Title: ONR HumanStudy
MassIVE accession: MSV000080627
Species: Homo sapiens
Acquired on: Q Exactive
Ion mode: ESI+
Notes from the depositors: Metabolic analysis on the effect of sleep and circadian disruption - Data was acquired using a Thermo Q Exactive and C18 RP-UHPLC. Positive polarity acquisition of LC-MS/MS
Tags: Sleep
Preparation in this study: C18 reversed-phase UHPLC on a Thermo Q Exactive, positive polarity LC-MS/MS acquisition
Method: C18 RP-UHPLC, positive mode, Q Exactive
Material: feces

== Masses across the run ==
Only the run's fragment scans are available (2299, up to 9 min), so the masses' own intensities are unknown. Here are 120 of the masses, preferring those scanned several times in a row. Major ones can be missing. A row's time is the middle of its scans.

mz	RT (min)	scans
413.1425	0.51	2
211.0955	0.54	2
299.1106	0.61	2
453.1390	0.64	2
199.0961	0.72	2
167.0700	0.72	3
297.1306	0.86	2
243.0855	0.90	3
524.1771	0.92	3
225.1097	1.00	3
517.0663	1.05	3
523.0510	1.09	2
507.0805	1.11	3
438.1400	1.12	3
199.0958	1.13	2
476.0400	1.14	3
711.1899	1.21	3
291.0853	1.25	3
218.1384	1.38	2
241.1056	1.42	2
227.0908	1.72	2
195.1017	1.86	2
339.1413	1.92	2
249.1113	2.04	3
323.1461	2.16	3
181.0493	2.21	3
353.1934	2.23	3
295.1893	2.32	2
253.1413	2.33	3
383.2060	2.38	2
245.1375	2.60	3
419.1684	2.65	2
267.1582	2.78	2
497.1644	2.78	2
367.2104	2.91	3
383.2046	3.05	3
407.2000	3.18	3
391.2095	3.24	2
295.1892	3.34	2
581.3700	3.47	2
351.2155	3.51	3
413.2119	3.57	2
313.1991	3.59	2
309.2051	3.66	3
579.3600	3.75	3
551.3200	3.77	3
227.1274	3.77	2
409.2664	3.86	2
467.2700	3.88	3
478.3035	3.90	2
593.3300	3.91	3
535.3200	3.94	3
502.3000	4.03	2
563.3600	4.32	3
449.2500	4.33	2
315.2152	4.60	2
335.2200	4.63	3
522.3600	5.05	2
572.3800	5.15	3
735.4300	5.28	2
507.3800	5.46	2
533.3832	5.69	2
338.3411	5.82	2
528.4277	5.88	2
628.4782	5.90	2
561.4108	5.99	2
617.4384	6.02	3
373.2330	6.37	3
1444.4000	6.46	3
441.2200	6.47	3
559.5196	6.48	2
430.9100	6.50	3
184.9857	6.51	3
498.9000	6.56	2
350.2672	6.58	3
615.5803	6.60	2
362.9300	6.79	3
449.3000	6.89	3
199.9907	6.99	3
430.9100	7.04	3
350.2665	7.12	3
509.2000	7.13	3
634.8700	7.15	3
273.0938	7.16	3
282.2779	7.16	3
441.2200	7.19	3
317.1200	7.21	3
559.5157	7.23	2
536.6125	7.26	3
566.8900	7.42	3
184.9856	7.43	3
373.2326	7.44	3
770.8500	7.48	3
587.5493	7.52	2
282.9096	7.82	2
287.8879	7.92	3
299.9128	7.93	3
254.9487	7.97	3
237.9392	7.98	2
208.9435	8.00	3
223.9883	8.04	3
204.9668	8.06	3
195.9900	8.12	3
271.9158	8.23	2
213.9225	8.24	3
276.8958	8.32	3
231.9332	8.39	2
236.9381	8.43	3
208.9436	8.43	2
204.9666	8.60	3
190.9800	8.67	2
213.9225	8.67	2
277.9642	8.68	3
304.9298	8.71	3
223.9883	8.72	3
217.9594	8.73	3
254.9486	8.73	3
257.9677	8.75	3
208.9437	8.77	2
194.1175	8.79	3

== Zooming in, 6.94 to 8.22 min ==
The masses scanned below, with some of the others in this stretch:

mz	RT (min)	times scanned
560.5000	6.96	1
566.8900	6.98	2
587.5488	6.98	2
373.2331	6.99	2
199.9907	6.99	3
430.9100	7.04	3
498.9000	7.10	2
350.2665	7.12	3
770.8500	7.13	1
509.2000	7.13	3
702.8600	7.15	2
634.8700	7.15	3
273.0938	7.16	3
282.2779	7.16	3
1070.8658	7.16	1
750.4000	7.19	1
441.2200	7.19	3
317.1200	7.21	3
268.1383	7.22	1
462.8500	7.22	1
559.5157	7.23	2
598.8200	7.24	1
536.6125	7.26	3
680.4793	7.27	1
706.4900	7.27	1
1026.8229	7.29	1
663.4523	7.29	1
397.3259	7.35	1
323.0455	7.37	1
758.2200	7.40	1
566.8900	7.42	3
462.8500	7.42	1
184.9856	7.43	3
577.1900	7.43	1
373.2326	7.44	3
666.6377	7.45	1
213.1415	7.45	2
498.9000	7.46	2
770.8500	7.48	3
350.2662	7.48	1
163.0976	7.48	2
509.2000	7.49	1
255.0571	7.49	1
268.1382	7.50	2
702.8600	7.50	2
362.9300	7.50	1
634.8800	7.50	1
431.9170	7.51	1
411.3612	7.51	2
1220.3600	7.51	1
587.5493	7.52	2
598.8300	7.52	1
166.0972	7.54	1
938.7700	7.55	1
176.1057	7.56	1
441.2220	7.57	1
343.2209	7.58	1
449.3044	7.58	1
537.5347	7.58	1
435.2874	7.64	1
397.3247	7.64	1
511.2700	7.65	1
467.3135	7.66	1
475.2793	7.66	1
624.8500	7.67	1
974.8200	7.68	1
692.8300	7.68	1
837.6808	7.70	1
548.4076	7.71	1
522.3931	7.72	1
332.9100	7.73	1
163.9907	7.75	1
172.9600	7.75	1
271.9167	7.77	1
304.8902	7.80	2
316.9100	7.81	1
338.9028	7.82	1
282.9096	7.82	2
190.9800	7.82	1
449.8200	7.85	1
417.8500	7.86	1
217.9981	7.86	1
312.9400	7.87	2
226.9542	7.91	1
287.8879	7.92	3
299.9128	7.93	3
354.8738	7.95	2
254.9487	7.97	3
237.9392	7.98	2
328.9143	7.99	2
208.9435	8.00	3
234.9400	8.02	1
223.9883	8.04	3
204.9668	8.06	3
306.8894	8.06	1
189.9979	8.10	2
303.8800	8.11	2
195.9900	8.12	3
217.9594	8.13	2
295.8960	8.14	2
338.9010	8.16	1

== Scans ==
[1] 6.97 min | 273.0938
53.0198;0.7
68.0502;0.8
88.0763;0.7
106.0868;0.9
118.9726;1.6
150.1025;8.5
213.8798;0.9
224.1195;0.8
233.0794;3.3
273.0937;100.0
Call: Low-mass fragments fit 68.0502 C4H6N+. No confident formula. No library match.

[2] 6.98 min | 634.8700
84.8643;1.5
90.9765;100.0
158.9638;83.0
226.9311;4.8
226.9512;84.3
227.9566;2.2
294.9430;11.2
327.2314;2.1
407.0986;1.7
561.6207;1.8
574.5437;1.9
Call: Reads as inorganic or metal-containing ion.

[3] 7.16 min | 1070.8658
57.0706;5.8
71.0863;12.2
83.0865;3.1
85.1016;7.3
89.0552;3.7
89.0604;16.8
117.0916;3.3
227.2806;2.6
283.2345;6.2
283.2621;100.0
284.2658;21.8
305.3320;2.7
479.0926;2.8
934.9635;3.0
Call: Low-mass fragments fit 89.0604 C4H9O2+, 85.1016 C6H13+, 71.0863 C5H11+, 57.0706 C4H9+. Commonly read as 89.0604 (polyethylene glycol unit), though other structures fit. No confident formula. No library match.

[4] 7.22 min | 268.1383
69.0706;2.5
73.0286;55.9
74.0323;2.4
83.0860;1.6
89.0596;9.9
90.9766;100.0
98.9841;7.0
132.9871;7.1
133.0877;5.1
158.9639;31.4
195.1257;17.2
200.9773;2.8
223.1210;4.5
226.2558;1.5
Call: Low-mass fragments fit 89.0596 C4H9O2+, 73.0286 C3H5O2+. No confident formula. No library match.

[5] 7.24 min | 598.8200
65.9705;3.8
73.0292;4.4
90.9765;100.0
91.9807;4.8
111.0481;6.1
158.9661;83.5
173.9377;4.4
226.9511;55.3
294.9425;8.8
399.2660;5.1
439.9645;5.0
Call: Reads as inorganic or metal-containing ion.

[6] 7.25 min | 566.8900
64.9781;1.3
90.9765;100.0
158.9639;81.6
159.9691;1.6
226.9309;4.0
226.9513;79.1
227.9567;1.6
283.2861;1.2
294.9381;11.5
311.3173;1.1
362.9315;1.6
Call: Reads as salt cluster ion.

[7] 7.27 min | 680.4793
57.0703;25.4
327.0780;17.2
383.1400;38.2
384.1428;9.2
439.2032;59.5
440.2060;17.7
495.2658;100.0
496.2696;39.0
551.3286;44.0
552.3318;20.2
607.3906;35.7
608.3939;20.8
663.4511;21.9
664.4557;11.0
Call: [M+NH4]+ of C42H63O4P, probably Tris(2,4-di-tert-butylphenyl)phosphate, CC(C)(C)c1ccc(OP(=O)(Oc2ccc(C(C)(C)C)cc2C(C)(C)C)Oc2ccc(C(C)(C)C)cc2C(C)(C)C)c(C(C)(C)C)c1. Class: Organic phosphoric acids and derivatives.
Peak assignments: 57.0703 C4H9+ from *C(C)(C)C; 383.1400 C22H24O4P+; 439.2032 C26H32O4P+; 495.2658 C30H40O4P+ (loss of C12H27N); 551.3286 C34H48O4P+ (loss of C8H19N); 607.3906 C38H56O4P+ (loss of C4H11N); 608.3939 C38H57O4P+•; 663.4511 C42H64O4P+ (loss of NH3)
Candidates for C42H63O4P [M+NH4]+, with the chance of each: Tris(2,4-di-tert-butylphenyl)phosphate, CC(C)(C)c1ccc(OP(=O)(Oc2ccc(C(C)(C)C)cc2C(C)(C)C)Oc2ccc(C(C)(C)C)cc2C(C)(C)C)c(C(C)(C)C)c1 0.77; none of these 0.23

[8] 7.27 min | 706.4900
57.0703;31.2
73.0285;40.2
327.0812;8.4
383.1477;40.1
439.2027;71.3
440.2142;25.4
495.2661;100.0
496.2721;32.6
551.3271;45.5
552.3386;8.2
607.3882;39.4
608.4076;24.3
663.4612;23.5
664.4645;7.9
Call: Low-mass fragments fit 73.0285 C3H5O2+, 57.0703 C4H9+. No confident formula. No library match.

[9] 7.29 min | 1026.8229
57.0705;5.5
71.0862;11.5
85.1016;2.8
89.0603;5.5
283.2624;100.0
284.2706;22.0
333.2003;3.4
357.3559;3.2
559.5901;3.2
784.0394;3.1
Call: Low-mass fragments fit 89.0603 C4H9O2+, 71.0862 C5H11+, 57.0705 C4H9+. No confident formula. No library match.

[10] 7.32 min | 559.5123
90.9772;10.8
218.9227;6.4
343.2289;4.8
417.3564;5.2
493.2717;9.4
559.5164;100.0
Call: Ion formula C34H68N2NaO2+; adduct and structure open. Another ion of the same compound would help confirm this.

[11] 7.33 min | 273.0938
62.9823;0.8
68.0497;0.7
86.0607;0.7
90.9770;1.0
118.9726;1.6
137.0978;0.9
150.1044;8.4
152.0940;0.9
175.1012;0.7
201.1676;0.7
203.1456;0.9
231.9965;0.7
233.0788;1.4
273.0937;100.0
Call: Low-mass fragments fit 68.0497 C4H6N+. No confident formula. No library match.

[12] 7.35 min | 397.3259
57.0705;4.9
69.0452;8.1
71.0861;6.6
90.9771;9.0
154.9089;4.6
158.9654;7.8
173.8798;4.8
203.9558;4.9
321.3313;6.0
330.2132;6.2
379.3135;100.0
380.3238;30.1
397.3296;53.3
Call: Losses from the precursor: H2O to 379.3135. Low-mass fragments fit 71.0861 C5H11+, 69.0452 C3H5N2+. No confident formula. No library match.

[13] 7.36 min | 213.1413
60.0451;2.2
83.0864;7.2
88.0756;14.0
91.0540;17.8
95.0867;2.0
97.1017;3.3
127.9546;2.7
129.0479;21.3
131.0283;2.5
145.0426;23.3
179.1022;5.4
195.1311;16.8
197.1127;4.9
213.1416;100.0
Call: Losses from the precursor: H2O to 195.1311. Low-mass fragments fit 97.1017 C7H13+, 95.0867 C7H11+, 83.0864 C6H11+. No confident formula. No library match.

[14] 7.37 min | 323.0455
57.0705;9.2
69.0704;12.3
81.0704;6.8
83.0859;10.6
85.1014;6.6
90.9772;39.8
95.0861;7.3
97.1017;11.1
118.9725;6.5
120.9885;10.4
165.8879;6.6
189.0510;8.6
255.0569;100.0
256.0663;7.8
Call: Low-mass fragments fit 97.1017 C7H13+, 95.0861 C7H11+, 85.1014 C6H13+, 83.0859 C6H11+, 81.0704 C6H9+, 69.0704 C5H9+, 57.0705 C4H9+. No confident formula. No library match.

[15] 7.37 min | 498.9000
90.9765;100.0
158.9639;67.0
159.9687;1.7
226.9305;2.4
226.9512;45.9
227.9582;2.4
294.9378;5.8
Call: Reads as salt cluster ion.

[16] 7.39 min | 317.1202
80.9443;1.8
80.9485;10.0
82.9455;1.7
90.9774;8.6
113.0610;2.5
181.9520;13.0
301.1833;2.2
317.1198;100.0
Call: Ion formula C12H22NaO8+; adduct and structure open. Another ion of the same compound would help confirm this.

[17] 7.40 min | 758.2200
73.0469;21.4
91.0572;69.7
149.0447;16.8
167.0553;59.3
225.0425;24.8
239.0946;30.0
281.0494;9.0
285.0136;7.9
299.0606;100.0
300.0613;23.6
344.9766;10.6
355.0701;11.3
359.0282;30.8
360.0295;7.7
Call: Reads as siloxane background ion.

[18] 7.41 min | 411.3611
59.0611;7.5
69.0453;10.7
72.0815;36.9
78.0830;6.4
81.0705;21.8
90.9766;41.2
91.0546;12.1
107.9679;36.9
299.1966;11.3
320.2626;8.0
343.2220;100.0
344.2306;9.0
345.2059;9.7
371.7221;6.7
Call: Low-mass fragments fit 91.0546 C7H7+, 81.0705 C6H9+, 72.0815 C4H10N+, 69.0453 C3H5N2+, 59.0611 C2H7N2+. No confident formula. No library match.

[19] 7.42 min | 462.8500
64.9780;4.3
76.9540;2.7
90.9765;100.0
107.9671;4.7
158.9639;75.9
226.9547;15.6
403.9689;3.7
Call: Reads as salt cluster ion (C4H8O10Cl2Na6K+).

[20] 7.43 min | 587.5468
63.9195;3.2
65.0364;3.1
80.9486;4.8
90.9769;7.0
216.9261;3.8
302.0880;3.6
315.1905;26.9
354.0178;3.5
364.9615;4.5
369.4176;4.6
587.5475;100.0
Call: Reads as inorganic or metal-containing ion. A better scan would help confirm this.

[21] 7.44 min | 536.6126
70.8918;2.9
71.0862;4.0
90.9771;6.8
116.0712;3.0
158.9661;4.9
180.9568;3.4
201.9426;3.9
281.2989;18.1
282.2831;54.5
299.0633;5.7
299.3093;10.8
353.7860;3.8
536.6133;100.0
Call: Low-mass fragments fit 116.0712 C5H10NO2+, 71.0862 C5H11+. No confident formula. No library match.

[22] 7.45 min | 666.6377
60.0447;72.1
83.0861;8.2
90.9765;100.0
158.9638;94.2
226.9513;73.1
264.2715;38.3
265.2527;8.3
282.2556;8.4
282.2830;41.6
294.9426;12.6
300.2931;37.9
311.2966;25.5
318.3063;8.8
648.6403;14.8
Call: Ion formula C42H84NO4+; adduct and structure open. A better scan would help confirm this. Some main peaks are unassigned, so the spectrum may be mixed.

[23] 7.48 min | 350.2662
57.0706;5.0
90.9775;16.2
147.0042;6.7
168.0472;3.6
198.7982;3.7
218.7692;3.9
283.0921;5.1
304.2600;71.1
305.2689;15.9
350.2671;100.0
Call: Best ion formula, uncertain: C19H37NNaO3+. Another ion of the same compound would help confirm this.
Peak assignments: 57.0706 C4H9+; 304.2600 C18H35NNaO+ (loss of CH2O2); 350.2671 precursor

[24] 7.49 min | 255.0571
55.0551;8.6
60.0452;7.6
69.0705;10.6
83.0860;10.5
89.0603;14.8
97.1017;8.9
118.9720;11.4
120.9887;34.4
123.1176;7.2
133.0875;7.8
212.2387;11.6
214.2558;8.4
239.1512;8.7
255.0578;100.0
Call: Low-mass fragments fit 60.0452 C2H6NO+, 55.0551 C4H7+. No confident formula. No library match.

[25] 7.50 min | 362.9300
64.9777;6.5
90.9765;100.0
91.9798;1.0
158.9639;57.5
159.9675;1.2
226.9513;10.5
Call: Reads as salt cluster ion.

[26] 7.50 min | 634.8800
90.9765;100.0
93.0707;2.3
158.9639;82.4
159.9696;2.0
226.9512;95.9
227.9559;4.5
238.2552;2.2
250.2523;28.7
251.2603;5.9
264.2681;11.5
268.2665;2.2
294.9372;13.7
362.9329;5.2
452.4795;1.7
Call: Reads as salt cluster ion.

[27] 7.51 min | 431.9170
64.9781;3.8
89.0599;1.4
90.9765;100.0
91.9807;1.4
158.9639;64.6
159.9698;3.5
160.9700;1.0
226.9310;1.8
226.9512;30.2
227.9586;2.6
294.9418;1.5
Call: Reads as inorganic or metal-containing ion.

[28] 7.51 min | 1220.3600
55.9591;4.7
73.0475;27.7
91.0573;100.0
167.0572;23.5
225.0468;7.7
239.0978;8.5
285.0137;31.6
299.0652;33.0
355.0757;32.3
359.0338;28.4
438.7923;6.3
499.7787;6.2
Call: Reads as siloxane background ion.

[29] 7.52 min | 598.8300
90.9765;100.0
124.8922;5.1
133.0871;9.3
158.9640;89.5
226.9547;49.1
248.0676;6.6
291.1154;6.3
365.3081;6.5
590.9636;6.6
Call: Reads as inorganic or metal-containing ion.

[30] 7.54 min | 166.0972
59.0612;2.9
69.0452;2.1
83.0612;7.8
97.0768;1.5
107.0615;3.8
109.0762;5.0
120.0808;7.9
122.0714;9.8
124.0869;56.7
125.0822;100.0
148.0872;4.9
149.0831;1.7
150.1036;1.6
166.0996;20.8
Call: C8H12N3O+; most likely C8H11N3O as [M+H]+. No structure assigned.

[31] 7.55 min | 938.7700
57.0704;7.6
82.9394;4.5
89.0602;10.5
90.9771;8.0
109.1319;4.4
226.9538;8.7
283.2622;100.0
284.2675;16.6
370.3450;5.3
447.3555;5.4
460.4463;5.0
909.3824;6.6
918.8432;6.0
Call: Low-mass fragments fit 89.0602 C4H9O2+, 57.0704 C4H9+. No confident formula. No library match.

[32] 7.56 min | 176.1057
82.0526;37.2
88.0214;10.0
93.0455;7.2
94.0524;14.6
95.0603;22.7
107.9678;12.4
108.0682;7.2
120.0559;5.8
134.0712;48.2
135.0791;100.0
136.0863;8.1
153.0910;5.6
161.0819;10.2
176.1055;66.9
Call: Best ion formula, uncertain: C11H14NO+. A better scan would help confirm this.

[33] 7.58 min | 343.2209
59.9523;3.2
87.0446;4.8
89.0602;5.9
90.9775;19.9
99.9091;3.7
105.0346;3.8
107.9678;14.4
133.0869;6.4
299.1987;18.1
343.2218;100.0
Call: Low-mass fragments fit 89.0602 C4H9O2+, 87.0446 C4H7O2+. Commonly read as 89.0602 (polyethylene glycol unit), though other structures fit. No confident formula. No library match.

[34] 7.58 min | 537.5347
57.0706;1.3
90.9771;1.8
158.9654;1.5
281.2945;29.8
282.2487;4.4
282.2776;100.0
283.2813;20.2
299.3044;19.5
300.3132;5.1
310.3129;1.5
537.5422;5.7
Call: [M+H]+ of C34H68N2O2; a weak lead is N-[2-(hexadecanoylamino)ethyl]hexadecanamide, CCCCCCCCCCCCCCCC(=O)NCCNC(=O)CCCCCCCCCCCCCCC or something close to it. Class: Fatty Acyls.
Peak assignments: 281.2945 C18H37N2+; 282.2776 C18H36NO+; 299.3044 C18H39N2O+

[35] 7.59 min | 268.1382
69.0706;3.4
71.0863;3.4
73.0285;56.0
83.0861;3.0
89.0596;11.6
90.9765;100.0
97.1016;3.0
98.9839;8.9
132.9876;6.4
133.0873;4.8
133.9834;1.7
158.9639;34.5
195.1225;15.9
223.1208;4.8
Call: Low-mass fragments fit 89.0596 C4H9O2+, 73.0285 C3H5O2+. No confident formula. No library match.

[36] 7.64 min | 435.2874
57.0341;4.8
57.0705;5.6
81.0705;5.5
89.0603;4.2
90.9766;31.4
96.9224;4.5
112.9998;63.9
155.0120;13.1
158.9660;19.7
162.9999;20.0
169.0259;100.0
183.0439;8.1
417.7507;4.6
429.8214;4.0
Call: C22H44O6P+; most likely C22H43O6P as [M+H]+. No structure assigned.
Peak assignments: 57.0341 C3H5O+; 57.0705 C4H9+; 81.0705 C6H9+; 112.9998 CH6O4P+; 169.0259 C4H10O5P+
Candidates for C22H43O6P [M+H]+, with the chance of each: CCCCCCCCC=CCCCCCCC=COCC(O)COP(=O)(O)OC (in silico) 0.15; none of these 0.85

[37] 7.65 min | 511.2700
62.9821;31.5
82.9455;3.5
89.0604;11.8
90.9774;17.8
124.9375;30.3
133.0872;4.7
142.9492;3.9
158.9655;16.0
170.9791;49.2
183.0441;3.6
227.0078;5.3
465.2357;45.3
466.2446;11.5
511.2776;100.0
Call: Low-mass fragments fit 89.0604 C4H9O2+. Commonly read as 89.0604 (polyethylene glycol unit), though other structures fit. No confident formula. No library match.

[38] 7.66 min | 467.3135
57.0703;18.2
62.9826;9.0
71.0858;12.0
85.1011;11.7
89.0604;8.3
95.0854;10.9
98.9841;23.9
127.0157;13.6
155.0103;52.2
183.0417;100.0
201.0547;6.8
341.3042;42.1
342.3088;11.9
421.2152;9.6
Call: C23H48O7P+; most likely C23H47O7P as [M+H]+. No structure assigned.
Peak assignments: 57.0703 C4H9+; 71.0858 C5H11+; 85.1011 C6H13+; 89.0604 C4H9O2+; 95.0854 C7H11+; 98.9841 H4O4P+; 127.0157 C2H8O4P+; 155.0103 C3H8O5P+; 183.0417 C5H12O5P+; 341.3042 C21H41O3+ (loss of C2H7O4P)
Candidates for C23H47O7P [M+H]+, with the chance of each: CCCCCCCCCCCCCCCCCC(=O)OCC(O)COP(=O)(O)OCC (in silico) 0.14; CCCCCCCCCCCCCCCCCC(=O)OCC(O)COP(=O)(OC)OC (in silico) 0.08; none of these 0.78

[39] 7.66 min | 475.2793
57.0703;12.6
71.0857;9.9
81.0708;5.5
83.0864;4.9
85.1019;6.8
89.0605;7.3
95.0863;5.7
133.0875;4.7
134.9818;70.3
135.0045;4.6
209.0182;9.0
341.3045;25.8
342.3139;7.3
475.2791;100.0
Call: [M+Na]+ of C22H45O7P; a weak lead is CCCCCCCCCCCCCCCCCC(=O)OCC(O)COP(=O)(O)OC or something close to it. Class: Glycerophospholipids.
Peak assignments: 57.0703 C4H9+; 71.0857 C5H11+; 81.0708 C6H9+; 83.0864 C6H11+; 85.1019 C6H13+; 89.0605 C4H9O2+; 95.0863 C7H11+; 134.9818 CH5NaO4P+; 209.0182 C4H11NaO6P+; 341.3045 C21H41O3+ (loss of CH4NaO4P); 475.2791 precursor

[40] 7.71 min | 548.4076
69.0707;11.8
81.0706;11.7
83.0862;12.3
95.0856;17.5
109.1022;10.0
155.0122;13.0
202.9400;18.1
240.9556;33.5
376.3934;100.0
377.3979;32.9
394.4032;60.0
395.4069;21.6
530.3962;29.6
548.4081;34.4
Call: Probably LPE O-24:2, C29H58NO6P, as [M+H]+.
Peak assignments: 69.0707 C5H9+; 81.0706 C6H9+; 83.0862 C6H11+; 95.0856 C7H11+; 109.1022 C8H13+; 376.3934 C26H50N+ (loss of C3H9O6P); 394.4032 C26H52NO+ (loss of C3H7O5P); 530.3962 C29H57NO5P+ (loss of H2O); 548.4081 precursor

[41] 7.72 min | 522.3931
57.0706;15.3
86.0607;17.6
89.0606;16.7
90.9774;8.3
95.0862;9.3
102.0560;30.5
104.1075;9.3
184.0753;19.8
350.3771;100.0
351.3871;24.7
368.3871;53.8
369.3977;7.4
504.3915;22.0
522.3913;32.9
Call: Probably LPE O-22:1, C27H56NO6P, as [M+H]+.
Peak assignments: 57.0706 C4H9+; 86.0607 C4H8NO+; 95.0862 C7H11+; 102.0560 C4H8NO2+; 104.1075 C5H14NO+; 350.3771 C24H48N+ (loss of C3H9O6P); 368.3871 C24H50NO+ (loss of C3H7O5P); 522.3913 precursor

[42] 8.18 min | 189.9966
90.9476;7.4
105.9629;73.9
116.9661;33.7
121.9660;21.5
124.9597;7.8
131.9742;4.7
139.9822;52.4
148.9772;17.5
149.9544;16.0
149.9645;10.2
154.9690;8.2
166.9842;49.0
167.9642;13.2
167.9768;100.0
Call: Reads as inorganic or metal-containing ion.

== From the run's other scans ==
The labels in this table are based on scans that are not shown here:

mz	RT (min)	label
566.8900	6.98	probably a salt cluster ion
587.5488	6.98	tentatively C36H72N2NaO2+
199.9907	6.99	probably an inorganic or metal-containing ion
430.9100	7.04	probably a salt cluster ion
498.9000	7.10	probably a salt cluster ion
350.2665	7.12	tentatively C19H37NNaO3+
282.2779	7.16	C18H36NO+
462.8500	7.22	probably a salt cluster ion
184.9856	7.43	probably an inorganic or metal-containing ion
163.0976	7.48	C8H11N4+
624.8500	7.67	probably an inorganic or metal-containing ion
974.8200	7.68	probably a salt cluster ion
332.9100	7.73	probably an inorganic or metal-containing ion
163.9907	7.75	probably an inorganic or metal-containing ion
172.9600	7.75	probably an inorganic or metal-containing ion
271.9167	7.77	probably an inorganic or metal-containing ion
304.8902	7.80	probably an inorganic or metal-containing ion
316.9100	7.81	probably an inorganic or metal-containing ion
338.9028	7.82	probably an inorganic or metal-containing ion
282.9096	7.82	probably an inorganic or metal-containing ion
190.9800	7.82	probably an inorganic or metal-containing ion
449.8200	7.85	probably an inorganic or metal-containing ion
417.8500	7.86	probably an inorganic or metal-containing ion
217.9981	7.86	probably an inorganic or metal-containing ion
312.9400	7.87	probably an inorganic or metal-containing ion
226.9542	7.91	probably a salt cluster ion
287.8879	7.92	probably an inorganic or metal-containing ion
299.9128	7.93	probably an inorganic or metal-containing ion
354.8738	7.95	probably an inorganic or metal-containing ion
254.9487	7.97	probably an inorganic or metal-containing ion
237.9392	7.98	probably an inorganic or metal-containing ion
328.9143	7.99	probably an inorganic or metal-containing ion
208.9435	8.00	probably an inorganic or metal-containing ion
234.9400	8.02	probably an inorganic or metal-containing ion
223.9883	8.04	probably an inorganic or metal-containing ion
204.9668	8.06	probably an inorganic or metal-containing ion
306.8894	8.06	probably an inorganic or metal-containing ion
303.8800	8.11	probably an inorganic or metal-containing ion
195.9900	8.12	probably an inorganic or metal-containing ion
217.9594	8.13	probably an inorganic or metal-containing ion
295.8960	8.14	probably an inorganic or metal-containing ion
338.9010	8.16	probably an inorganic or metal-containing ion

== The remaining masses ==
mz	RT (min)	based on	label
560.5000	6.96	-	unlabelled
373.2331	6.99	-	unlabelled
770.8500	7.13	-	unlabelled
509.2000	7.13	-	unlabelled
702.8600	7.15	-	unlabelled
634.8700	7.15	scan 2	probably an inorganic or metal-containing ion
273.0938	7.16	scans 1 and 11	unlabelled
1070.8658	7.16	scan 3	unlabelled
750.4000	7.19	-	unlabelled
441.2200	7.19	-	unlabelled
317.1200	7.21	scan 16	probably C12H22NaO8+
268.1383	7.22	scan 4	unlabelled
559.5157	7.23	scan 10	probably C34H68N2NaO2+
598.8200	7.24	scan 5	probably an inorganic or metal-containing ion
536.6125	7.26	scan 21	unlabelled
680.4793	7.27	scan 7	likely Tris(2,4-di-tert-butylphenyl)phosphate, C42H63O4P [M+NH4]+, usually a lab contaminant
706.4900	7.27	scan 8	unlabelled
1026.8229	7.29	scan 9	unlabelled
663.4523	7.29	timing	probably [M+H]+ of the molecule that gives 680.4793 (likely Tris(2,4-di-tert-butylphenyl)phosphate), usually a lab contaminant
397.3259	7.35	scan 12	unlabelled
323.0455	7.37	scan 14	unlabelled
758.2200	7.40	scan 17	probably a siloxane background ion
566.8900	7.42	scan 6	probably a salt cluster ion
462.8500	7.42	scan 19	probably a salt cluster ion
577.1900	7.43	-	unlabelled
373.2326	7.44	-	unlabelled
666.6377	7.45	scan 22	probably C42H84NO4+ (the spectrum may be mixed)
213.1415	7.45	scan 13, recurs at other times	unlabelled (perhaps background, or a peak's tail)
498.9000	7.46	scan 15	probably a salt cluster ion
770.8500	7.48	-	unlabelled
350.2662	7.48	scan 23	tentatively C19H37NNaO3+
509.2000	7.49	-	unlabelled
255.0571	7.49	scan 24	unlabelled
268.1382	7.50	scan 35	unlabelled
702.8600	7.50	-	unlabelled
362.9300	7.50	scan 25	probably a salt cluster ion
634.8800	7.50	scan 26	probably a salt cluster ion
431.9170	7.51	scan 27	probably an inorganic or metal-containing ion
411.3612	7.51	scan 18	unlabelled
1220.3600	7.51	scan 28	probably a siloxane background ion
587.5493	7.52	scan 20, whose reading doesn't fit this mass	unlabelled
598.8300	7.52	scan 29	probably an inorganic or metal-containing ion
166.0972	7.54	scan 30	probably C8H11N3O [M+H]+
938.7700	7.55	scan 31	unlabelled
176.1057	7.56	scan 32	tentatively C11H14NO+
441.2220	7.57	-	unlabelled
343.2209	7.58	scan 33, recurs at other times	unlabelled (perhaps background, or a peak's tail)
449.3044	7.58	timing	probably [M+H-H2O]+ of the molecule that gives 467.3135 (C23H47O7P)
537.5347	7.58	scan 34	tentatively N-[2-(hexadecanoylamino)ethyl]hexadecanamide or an isomer, C34H68N2O2 [M+H]+, usually a lab contaminant
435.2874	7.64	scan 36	probably C22H43O6P [M+H]+
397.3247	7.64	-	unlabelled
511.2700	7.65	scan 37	unlabelled
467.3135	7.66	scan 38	probably C23H47O7P [M+H]+
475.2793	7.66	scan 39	tentatively CCCCCCCCCCCCCCCCCC(=O)OCC(O)COP(=O)(O)OC or an isomer, C22H45O7P [M+Na]+
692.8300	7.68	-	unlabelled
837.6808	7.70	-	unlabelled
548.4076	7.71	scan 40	likely LPE O-24:2, C29H58NO6P [M+H]+
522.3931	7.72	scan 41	likely LPE O-22:1, C27H56NO6P [M+H]+
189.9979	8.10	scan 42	probably an inorganic or metal-containing ion

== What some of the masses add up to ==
- At 7.27 min, 2 masses probably come from one molecule, likely Tris(2,4-di-tert-butylphenyl)phosphate (C42H63O4P), usually a lab contaminant: 680.4793 [M+NH4]+ and 663.4523 [M+H]+.
- At 7.66 min, 2 masses probably come from one molecule, C23H47O7P: 467.3135 [M+H]+ and 449.3044 [M+H-H2O]+.